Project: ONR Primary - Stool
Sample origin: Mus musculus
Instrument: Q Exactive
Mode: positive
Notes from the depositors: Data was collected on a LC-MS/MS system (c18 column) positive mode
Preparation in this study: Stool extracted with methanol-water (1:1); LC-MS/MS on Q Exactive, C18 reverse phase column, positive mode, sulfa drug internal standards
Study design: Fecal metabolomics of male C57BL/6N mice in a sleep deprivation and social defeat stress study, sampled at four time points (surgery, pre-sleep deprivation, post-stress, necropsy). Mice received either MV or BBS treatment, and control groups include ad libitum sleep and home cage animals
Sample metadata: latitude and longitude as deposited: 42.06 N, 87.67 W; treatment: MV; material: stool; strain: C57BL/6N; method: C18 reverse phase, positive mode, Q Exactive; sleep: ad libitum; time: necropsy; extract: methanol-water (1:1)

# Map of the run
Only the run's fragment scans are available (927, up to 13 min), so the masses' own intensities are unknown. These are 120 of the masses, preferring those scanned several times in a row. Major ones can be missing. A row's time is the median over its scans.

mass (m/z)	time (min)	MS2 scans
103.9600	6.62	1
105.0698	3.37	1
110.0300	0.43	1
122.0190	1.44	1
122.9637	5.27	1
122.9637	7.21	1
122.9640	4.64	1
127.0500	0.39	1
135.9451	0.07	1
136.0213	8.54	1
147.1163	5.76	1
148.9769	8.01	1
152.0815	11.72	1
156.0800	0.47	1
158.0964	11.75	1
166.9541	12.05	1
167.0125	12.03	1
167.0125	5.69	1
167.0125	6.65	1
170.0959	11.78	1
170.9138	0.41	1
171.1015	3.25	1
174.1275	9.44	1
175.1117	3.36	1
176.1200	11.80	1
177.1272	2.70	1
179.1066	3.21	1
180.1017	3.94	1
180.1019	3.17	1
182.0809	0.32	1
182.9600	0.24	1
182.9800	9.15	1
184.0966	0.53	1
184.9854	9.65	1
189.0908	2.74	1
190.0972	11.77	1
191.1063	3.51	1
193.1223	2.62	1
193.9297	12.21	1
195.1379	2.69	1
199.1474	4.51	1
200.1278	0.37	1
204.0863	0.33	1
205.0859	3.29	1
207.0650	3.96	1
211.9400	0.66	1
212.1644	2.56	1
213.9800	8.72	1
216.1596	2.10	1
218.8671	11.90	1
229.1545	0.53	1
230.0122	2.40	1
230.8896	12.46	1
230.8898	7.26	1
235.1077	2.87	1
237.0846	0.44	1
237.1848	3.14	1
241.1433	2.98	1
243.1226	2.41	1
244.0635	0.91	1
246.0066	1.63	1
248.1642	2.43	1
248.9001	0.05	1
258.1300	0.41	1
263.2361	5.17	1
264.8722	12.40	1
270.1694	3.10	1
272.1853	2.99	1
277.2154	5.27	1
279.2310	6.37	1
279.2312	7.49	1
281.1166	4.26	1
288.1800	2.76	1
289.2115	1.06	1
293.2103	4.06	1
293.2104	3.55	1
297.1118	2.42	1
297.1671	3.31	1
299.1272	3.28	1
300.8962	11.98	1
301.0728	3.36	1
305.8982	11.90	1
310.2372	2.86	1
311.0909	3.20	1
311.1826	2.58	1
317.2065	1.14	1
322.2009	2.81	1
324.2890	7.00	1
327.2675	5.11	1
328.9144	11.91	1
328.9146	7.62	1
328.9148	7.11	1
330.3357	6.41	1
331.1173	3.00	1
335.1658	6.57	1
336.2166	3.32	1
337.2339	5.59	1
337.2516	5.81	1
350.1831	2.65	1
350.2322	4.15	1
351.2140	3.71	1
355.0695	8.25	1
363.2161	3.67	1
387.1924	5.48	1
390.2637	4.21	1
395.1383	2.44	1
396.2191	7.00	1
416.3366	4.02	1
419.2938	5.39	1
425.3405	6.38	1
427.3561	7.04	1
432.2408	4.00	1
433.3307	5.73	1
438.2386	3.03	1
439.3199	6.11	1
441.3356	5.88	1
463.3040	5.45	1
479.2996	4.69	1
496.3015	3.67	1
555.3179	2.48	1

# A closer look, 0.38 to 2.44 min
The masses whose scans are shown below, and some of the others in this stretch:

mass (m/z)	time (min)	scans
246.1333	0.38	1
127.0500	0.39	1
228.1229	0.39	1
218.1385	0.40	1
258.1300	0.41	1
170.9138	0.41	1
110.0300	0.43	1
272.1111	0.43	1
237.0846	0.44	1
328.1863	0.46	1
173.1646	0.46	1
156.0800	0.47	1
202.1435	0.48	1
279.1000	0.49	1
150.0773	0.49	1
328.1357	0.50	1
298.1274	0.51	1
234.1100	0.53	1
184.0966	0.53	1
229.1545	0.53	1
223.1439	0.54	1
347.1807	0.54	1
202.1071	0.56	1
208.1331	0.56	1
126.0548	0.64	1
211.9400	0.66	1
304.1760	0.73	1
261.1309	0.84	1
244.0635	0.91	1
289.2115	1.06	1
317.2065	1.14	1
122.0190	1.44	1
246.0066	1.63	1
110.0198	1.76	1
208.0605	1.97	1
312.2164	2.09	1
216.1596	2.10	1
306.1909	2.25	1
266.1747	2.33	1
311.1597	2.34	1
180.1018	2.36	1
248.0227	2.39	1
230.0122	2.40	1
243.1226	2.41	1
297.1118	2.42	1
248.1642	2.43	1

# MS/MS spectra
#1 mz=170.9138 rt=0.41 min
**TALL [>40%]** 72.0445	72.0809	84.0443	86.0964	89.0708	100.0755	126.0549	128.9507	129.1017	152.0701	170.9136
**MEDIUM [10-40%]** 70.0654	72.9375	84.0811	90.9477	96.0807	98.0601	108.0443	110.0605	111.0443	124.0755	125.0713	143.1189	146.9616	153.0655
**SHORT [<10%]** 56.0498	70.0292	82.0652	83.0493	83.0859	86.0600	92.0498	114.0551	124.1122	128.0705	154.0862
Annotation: Mass differences fit HPO3 to 90.9477, H3PO4 to 72.9375.

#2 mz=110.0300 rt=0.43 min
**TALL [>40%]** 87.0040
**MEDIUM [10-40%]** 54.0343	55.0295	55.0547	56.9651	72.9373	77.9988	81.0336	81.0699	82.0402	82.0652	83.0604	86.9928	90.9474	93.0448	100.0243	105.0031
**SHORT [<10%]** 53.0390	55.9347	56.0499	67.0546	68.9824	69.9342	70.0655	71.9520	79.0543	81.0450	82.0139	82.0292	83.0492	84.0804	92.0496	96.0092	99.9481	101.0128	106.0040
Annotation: No confident match or formula.

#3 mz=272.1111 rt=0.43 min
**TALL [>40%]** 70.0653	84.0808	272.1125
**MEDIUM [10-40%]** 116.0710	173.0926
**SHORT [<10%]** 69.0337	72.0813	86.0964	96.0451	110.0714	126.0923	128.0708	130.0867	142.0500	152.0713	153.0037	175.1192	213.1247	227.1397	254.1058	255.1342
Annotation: Tentative formulas, best first: C12H18NO6+ 0.19. Fragments with one fitting formula: 142.0500 C6H8NO3+, 130.0867 C6H12NO2+, 128.0708 C6H10NO2+, 116.0710 C5H10NO2+, 110.0714 C5H8N3+, 86.0964 C5H12N+, 84.0808 C5H10N+, 72.0813 C4H10N+, 70.0653 C4H8N+, 69.0337 C4H5O+. Commonly read as 84.0808 (lysine or pipecolate immonium), 70.0653 (proline immonium), though other structures fit.

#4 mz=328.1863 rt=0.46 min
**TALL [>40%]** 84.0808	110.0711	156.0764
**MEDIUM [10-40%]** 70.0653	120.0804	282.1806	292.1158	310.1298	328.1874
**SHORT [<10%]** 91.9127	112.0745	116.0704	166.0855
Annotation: C15H26N3O5+; most likely C15H25N3O5 as [M+H]+. No structure assigned. Confidence 0.77.
Fragment ions:
328.1874 C15H26N3O5+ (precursor)
282.1806 C14H24N3O3+ (CH2O2 lost)
166.0855 C9H12NO2+
156.0764 C6H10N3O2+
120.0804 C8H10N+
116.0704 C5H10NO2+
110.0711 C5H8N3+
84.0808 C5H10N+
70.0653 C4H8N+

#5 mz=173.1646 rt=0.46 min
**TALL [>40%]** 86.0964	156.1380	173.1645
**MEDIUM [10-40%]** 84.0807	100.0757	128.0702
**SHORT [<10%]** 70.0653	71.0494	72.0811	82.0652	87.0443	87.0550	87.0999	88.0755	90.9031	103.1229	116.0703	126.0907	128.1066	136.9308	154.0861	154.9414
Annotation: C9H21N2O+; most likely C9H20N2O as [M+H]+. No structure assigned. Confidence 0.98. Likely class: Carboximidic acids and derivatives.
Fragment ions:
173.1645 C9H21N2O+ (precursor)
156.1380 C9H18NO+ (NH3 lost)
128.1066 C7H14NO+ (C2H7N lost)
100.0757 C5H10NO+ (C4H11N lost)
86.0964 C5H12N+ (C4H9NO lost)
84.0807 C5H10N+ (C4H11NO lost)
82.0652 C5H8N+
71.0494 C4H7O+
70.0653 C4H8N+

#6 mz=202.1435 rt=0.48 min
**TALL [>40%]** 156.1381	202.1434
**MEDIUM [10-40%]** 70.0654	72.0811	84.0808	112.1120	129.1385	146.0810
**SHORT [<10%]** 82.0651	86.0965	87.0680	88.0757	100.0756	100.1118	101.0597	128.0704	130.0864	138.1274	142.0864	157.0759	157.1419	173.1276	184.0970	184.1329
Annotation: C10H20NO3+; most likely C10H19NO3 as [M+H]+. No structure assigned. Confidence 0.88. Likely class: Carboxylic acids and derivatives.
Fragment ions:
202.1434 C10H20NO3+ (precursor)
184.1329 C10H18NO2+ (H2O lost)
156.1381 C9H18NO+ (CH2O2 lost)
146.0810 C6H12NO3+ (C4H8 lost)
138.1274 C9H16N+ (CH2O2 + H2O lost)
112.1120 C7H14N+ (C3H6O3 lost)
100.0756 C5H10NO+
88.0757 C4H10NO+
86.0965 C5H12N+
84.0808 C5H10N+
72.0811 C4H10N+
70.0654 C4H8N+
Chance of each structure for C10H19NO3 [M+H]+:
4-hydroxy-1-pentylpyrrolidine-2-carboxylic acid, CCCCCN1CC(O)CC1C(=O)O: 0.11
CC(C)CCN1CC(O)CC1C(=O)O (in silico): 0.04
other: 0.85

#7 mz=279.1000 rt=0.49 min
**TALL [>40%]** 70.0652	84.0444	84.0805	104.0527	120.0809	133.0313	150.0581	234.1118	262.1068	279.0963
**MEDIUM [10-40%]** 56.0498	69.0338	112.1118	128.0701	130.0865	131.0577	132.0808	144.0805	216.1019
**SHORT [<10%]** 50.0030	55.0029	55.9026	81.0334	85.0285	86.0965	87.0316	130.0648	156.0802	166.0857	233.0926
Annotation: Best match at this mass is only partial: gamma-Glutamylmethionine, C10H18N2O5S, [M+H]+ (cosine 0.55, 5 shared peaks). Tentative formulas, best first: C10H19N2O5S+ 0.75. Top candidate: [M+H]+ of C10H18N2O5S. Under C10H19N2O5S+: fragment formulas: 166.0857 C9H12NO2+, 150.0581 C5H12NO2S+, 144.0805 C10H10N+, 133.0313 C5H9O2S+, 132.0808 C9H10N+, 130.0865 C6H12NO2+, 130.0648 C9H8N+, 128.0701 C6H10NO2+, 120.0809 C8H10N+, 112.1118 C7H14N+, 104.0527 C4H10NS+, 86.0965 C5H12N+, 85.0285 C4H5O2+, 84.0805 C5H10N+, 84.0444 C4H6NO+, 81.0334 C5H5O+, 70.0652 C4H8N+, 69.0338 C4H5O+, 56.0498 C3H6N+, 50.0030 C3N+. Mass differences fit C5H7NO3 to 150.0581.

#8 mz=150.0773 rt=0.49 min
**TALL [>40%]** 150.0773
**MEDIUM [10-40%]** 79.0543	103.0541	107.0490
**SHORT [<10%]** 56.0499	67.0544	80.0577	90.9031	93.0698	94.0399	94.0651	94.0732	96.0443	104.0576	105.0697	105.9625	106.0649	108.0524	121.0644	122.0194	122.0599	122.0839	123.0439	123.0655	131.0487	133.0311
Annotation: C6H8N5+; most likely C6H7N5 as [M+H]+. No structure assigned.

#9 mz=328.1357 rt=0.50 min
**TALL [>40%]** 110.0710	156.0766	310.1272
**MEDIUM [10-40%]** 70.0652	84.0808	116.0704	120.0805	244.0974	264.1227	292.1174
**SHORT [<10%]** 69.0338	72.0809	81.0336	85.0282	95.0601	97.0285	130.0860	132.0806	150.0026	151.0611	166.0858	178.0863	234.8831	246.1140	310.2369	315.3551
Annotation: Fragments with one fitting formula: 132.0806 C9H10N+, 130.0860 C6H12NO2+, 120.0805 C8H10N+, 116.0704 C5H10NO2+, 110.0710 C5H8N3+, 97.0285 C5H5O2+, 95.0601 C5H7N2+, 84.0808 C5H10N+, 81.0336 C5H5O+, 72.0809 C4H10N+, 70.0652 C4H8N+. Commonly read as 120.0805 (phenylalanine immonium), 110.0710 (histidine immonium), 84.0808 (lysine or pipecolate immonium), though other structures fit.

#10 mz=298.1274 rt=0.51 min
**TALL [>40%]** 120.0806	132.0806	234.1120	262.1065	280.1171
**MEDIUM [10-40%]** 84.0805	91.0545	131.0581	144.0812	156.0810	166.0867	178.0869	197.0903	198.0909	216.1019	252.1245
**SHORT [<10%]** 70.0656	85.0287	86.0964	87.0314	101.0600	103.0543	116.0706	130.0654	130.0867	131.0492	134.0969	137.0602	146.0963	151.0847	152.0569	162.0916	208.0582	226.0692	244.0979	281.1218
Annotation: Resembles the [M+H]+ spectrum of a known compound (O=CC(NC(Cc1ccccc1)C(=O)O)C(O)C(O)C(O)CO, m/z 328.1391); the precursor differs by -CH2O. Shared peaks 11, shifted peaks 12. Formula C14H19NO6, [M+H]+. The formula is firmer than the structure.
Fragment ions:
280.1171 C14H18NO5+ (H2O lost)
262.1065 C14H16NO4+ (2 H2O lost)
234.1120 C13H16NO3+ (CH2O2 + H2O lost)
216.1019 C13H14NO2+
198.0909 C13H12NO+
178.0869 C10H12NO2+
166.0867 C9H12NO2+
162.0916 C10H12NO+
156.0810 C11H10N+
146.0963 C10H12N+
144.0812 C10H10N+
132.0806 C9H10N+
131.0492 C9H7O+
130.0654 C9H8N+
120.0806 C8H10N+
103.0543 C8H7+
91.0545 C7H7+
85.0287 C4H5O2+

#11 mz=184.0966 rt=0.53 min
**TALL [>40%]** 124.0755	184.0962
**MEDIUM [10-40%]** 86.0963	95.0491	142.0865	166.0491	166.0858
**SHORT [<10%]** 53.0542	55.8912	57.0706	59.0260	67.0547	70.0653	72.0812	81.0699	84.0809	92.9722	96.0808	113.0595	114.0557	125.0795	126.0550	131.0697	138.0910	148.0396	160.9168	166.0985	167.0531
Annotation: Ion formula C9H14NO3+; adduct and structure open. Confidence 1.00.
Fragment ions:
184.0962 C9H14NO3+ (precursor)
166.0858 C9H12NO2+ (H2O lost)
142.0865 C7H12NO2+ (C2H2O lost)
138.0910 C8H12NO+ (CH2O2 lost)
126.0550 C6H8NO2+ (C3H6O lost)
124.0755 C7H10NO+ (C2H4O2 lost)
114.0557 C5H8NO2+ (C4H6O lost)
113.0595 C6H9O2+ (C3H5NO lost)
95.0491 C6H7O+ (C3H7NO2 lost)
86.0963 C5H12N+ (C4H2O3 lost)
84.0809 C5H10N+
81.0699 C6H9+
72.0812 C4H10N+
70.0653 C4H8N+
67.0547 C5H7+

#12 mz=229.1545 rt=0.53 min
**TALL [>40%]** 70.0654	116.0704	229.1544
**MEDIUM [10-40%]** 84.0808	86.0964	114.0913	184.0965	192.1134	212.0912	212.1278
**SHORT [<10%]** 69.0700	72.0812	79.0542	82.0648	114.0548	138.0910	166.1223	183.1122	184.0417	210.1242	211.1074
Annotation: C11H21N2O3+; most likely C11H20N2O3 as [M+H]+. No structure assigned. Confidence 0.99. Likely class: Carboxylic acids and derivatives.
Fragment ions:
229.1544 C11H21N2O3+ (precursor)
212.1278 C11H18NO3+ (NH3 lost)
184.0965 C9H14NO3+ (C2H7N lost)
183.1122 C9H15N2O2+ (C2H6O lost)
166.1223 C10H16NO+ (CH5NO2 lost)
116.0704 C5H10NO2+
114.0913 C6H12NO+
86.0964 C5H12N+
84.0808 C5H10N+
72.0812 C4H10N+
70.0654 C4H8N+
Chance of each structure for C11H20N2O3 [M+H]+:
1-(6-aminohexanoyl)pyrrolidine-2-carboxylic acid, NCCCCCC(=O)N1CCCC1C(=O)O (in silico): 0.19
other: 0.81

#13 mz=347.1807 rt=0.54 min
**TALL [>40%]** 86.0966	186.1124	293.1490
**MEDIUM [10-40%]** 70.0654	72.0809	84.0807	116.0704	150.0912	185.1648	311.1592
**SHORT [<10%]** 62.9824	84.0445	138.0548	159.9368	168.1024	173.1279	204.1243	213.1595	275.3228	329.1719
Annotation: C15H27N2O7+; most likely C15H26N2O7 as [M+H]+. No structure assigned. Confidence 0.75. Likely class: Carboxylic acids and derivatives.
Fragment ions:
311.1592 C15H23N2O5+ (2 H2O lost)
293.1490 C15H21N2O4+ (3 H2O lost)
213.1595 C11H21N2O2+
186.1124 C9H16NO3+
185.1648 C10H21N2O+
173.1279 C8H17N2O2+
168.1024 C9H14NO2+
150.0912 C9H12NO+
138.0548 C7H8NO2+
116.0704 C5H10NO2+
86.0966 C5H12N+
84.0807 C5H10N+
84.0445 C4H6NO+
72.0809 C4H10N+
70.0654 C4H8N+

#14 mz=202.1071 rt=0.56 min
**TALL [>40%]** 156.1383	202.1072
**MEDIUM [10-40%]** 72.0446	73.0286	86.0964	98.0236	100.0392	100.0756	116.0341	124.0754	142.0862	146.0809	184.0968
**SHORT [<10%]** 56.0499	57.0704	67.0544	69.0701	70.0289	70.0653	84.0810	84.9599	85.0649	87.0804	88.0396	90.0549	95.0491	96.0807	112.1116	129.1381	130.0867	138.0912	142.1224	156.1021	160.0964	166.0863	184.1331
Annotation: [M+H-H2O]+ of C9H17NO5, probably pantothenic acid, CC(C)(CO)C(O)C(=O)NCCC(=O)O. Confidence 0.82. Likely class: Organooxygen compounds.
Fragment ions:
202.1072 C9H16NO4+ (precursor)
184.0968 C9H14NO3+ (H2O lost)
166.0863 C9H12NO2+ (2 H2O lost)
160.0964 C7H14NO3+ (C2H2O lost)
156.1021 C8H14NO2+ (CH2O2 lost)
146.0809 C6H12NO3+ from *NC(=O)C(O)C(C)(C)CO
142.0862 C7H12NO2+ (C2H4O2 lost)
124.0754 C7H10NO+ (C2H6O3 lost)
116.0341 C4H6NO3+ from *C(=O)NCCC(=O)O
112.1116 C7H14N+ (C2H2O4 lost)
100.0756 C5H10NO+
100.0392 C4H6NO2+
98.0236 C4H4NO2+
96.0807 C6H10N+
95.0491 C6H7O+
86.0964 C5H12N+
85.0649 C5H9O+
73.0286 C3H5O2+
72.0446 C3H6NO+
70.0653 C4H8N+
69.0701 C5H9+
57.0704 C4H9+
Chance of each structure for C9H17NO5 [M+H-H2O]+:
pantothenic acid, CC(C)(CO)C(O)C(=O)NCCC(=O)O: 0.82
other: 0.18

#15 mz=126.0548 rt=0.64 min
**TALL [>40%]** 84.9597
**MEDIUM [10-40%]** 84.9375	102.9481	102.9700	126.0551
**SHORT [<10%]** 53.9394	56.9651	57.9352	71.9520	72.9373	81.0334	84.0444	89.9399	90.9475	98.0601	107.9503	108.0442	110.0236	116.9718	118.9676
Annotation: Ion formula C6H8NO2+; adduct and structure open. A better scan would help confirm this. Much of the strong signal is not assigned to this ion.

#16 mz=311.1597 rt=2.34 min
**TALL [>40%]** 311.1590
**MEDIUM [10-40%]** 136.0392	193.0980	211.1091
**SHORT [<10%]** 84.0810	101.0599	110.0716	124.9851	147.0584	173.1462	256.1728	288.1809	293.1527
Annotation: Tentative composition C15H23N2O5+. A better scan would help confirm this. Confidence 0.85.
Fragment ions:
311.1590 C15H23N2O5+ (precursor)
136.0392 C7H6NO2+
101.0599 C5H9O2+
84.0810 C5H10N+

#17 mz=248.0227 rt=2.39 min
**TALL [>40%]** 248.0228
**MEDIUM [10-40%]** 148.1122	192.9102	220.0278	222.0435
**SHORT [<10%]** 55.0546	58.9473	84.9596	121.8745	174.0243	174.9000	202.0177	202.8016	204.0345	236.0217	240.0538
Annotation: Likely metal adduct ion. Confidence 0.53.

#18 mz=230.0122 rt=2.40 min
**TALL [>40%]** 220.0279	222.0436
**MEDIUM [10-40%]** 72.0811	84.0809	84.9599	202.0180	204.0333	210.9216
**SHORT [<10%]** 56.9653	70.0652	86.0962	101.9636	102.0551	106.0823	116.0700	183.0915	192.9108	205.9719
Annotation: Mass differences fit CO to 202.0180.

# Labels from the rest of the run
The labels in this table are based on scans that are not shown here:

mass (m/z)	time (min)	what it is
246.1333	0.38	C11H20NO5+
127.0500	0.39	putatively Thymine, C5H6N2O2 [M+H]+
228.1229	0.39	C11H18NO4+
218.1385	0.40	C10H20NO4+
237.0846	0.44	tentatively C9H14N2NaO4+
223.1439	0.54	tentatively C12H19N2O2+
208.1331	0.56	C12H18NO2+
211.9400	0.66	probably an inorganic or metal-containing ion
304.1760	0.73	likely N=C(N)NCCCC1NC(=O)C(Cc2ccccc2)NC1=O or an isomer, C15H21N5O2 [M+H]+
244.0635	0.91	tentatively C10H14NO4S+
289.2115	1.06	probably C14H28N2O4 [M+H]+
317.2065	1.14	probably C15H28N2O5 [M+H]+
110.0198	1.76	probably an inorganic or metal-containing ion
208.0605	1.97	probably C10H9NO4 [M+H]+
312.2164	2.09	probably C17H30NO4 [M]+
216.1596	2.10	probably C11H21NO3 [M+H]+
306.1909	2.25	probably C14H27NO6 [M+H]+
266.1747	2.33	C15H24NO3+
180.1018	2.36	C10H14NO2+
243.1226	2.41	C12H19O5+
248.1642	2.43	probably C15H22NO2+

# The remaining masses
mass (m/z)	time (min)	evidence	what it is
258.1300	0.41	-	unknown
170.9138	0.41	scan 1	unknown
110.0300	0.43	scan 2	unknown
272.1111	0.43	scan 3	unknown
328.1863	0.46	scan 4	probably C15H25N3O5 [M+H]+
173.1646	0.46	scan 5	probably C9H20N2O [M+H]+
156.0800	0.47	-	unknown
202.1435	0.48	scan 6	probably C10H19NO3 [M+H]+
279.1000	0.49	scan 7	unknown
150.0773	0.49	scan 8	probably C6H7N5 [M+H]+
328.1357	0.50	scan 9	unknown
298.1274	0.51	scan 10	probably C14H19NO6 [M+H]+
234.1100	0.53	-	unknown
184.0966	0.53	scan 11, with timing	probably [M+H-2H2O]+ of the molecule that gives 202.1071 (likely pantothenic acid)
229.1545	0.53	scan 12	probably C11H20N2O3 [M+H]+
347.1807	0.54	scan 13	probably C15H26N2O7 [M+H]+
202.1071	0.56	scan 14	likely pantothenic acid, C9H17NO5 [M+H-H2O]+
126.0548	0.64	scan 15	probably C6H8NO2+ (the spectrum may be mixed)
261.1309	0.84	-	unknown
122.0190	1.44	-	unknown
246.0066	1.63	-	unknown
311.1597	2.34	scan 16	tentatively C15H23N2O5+
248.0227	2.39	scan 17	probably a metal adduct ion
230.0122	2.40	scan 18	unknown
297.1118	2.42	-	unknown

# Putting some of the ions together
- At 0.56 min, 2 masses probably come from one molecule, likely pantothenic acid (C9H17NO5): 202.1071 [M+H-H2O]+ and 184.0966 [M+H-2H2O]+.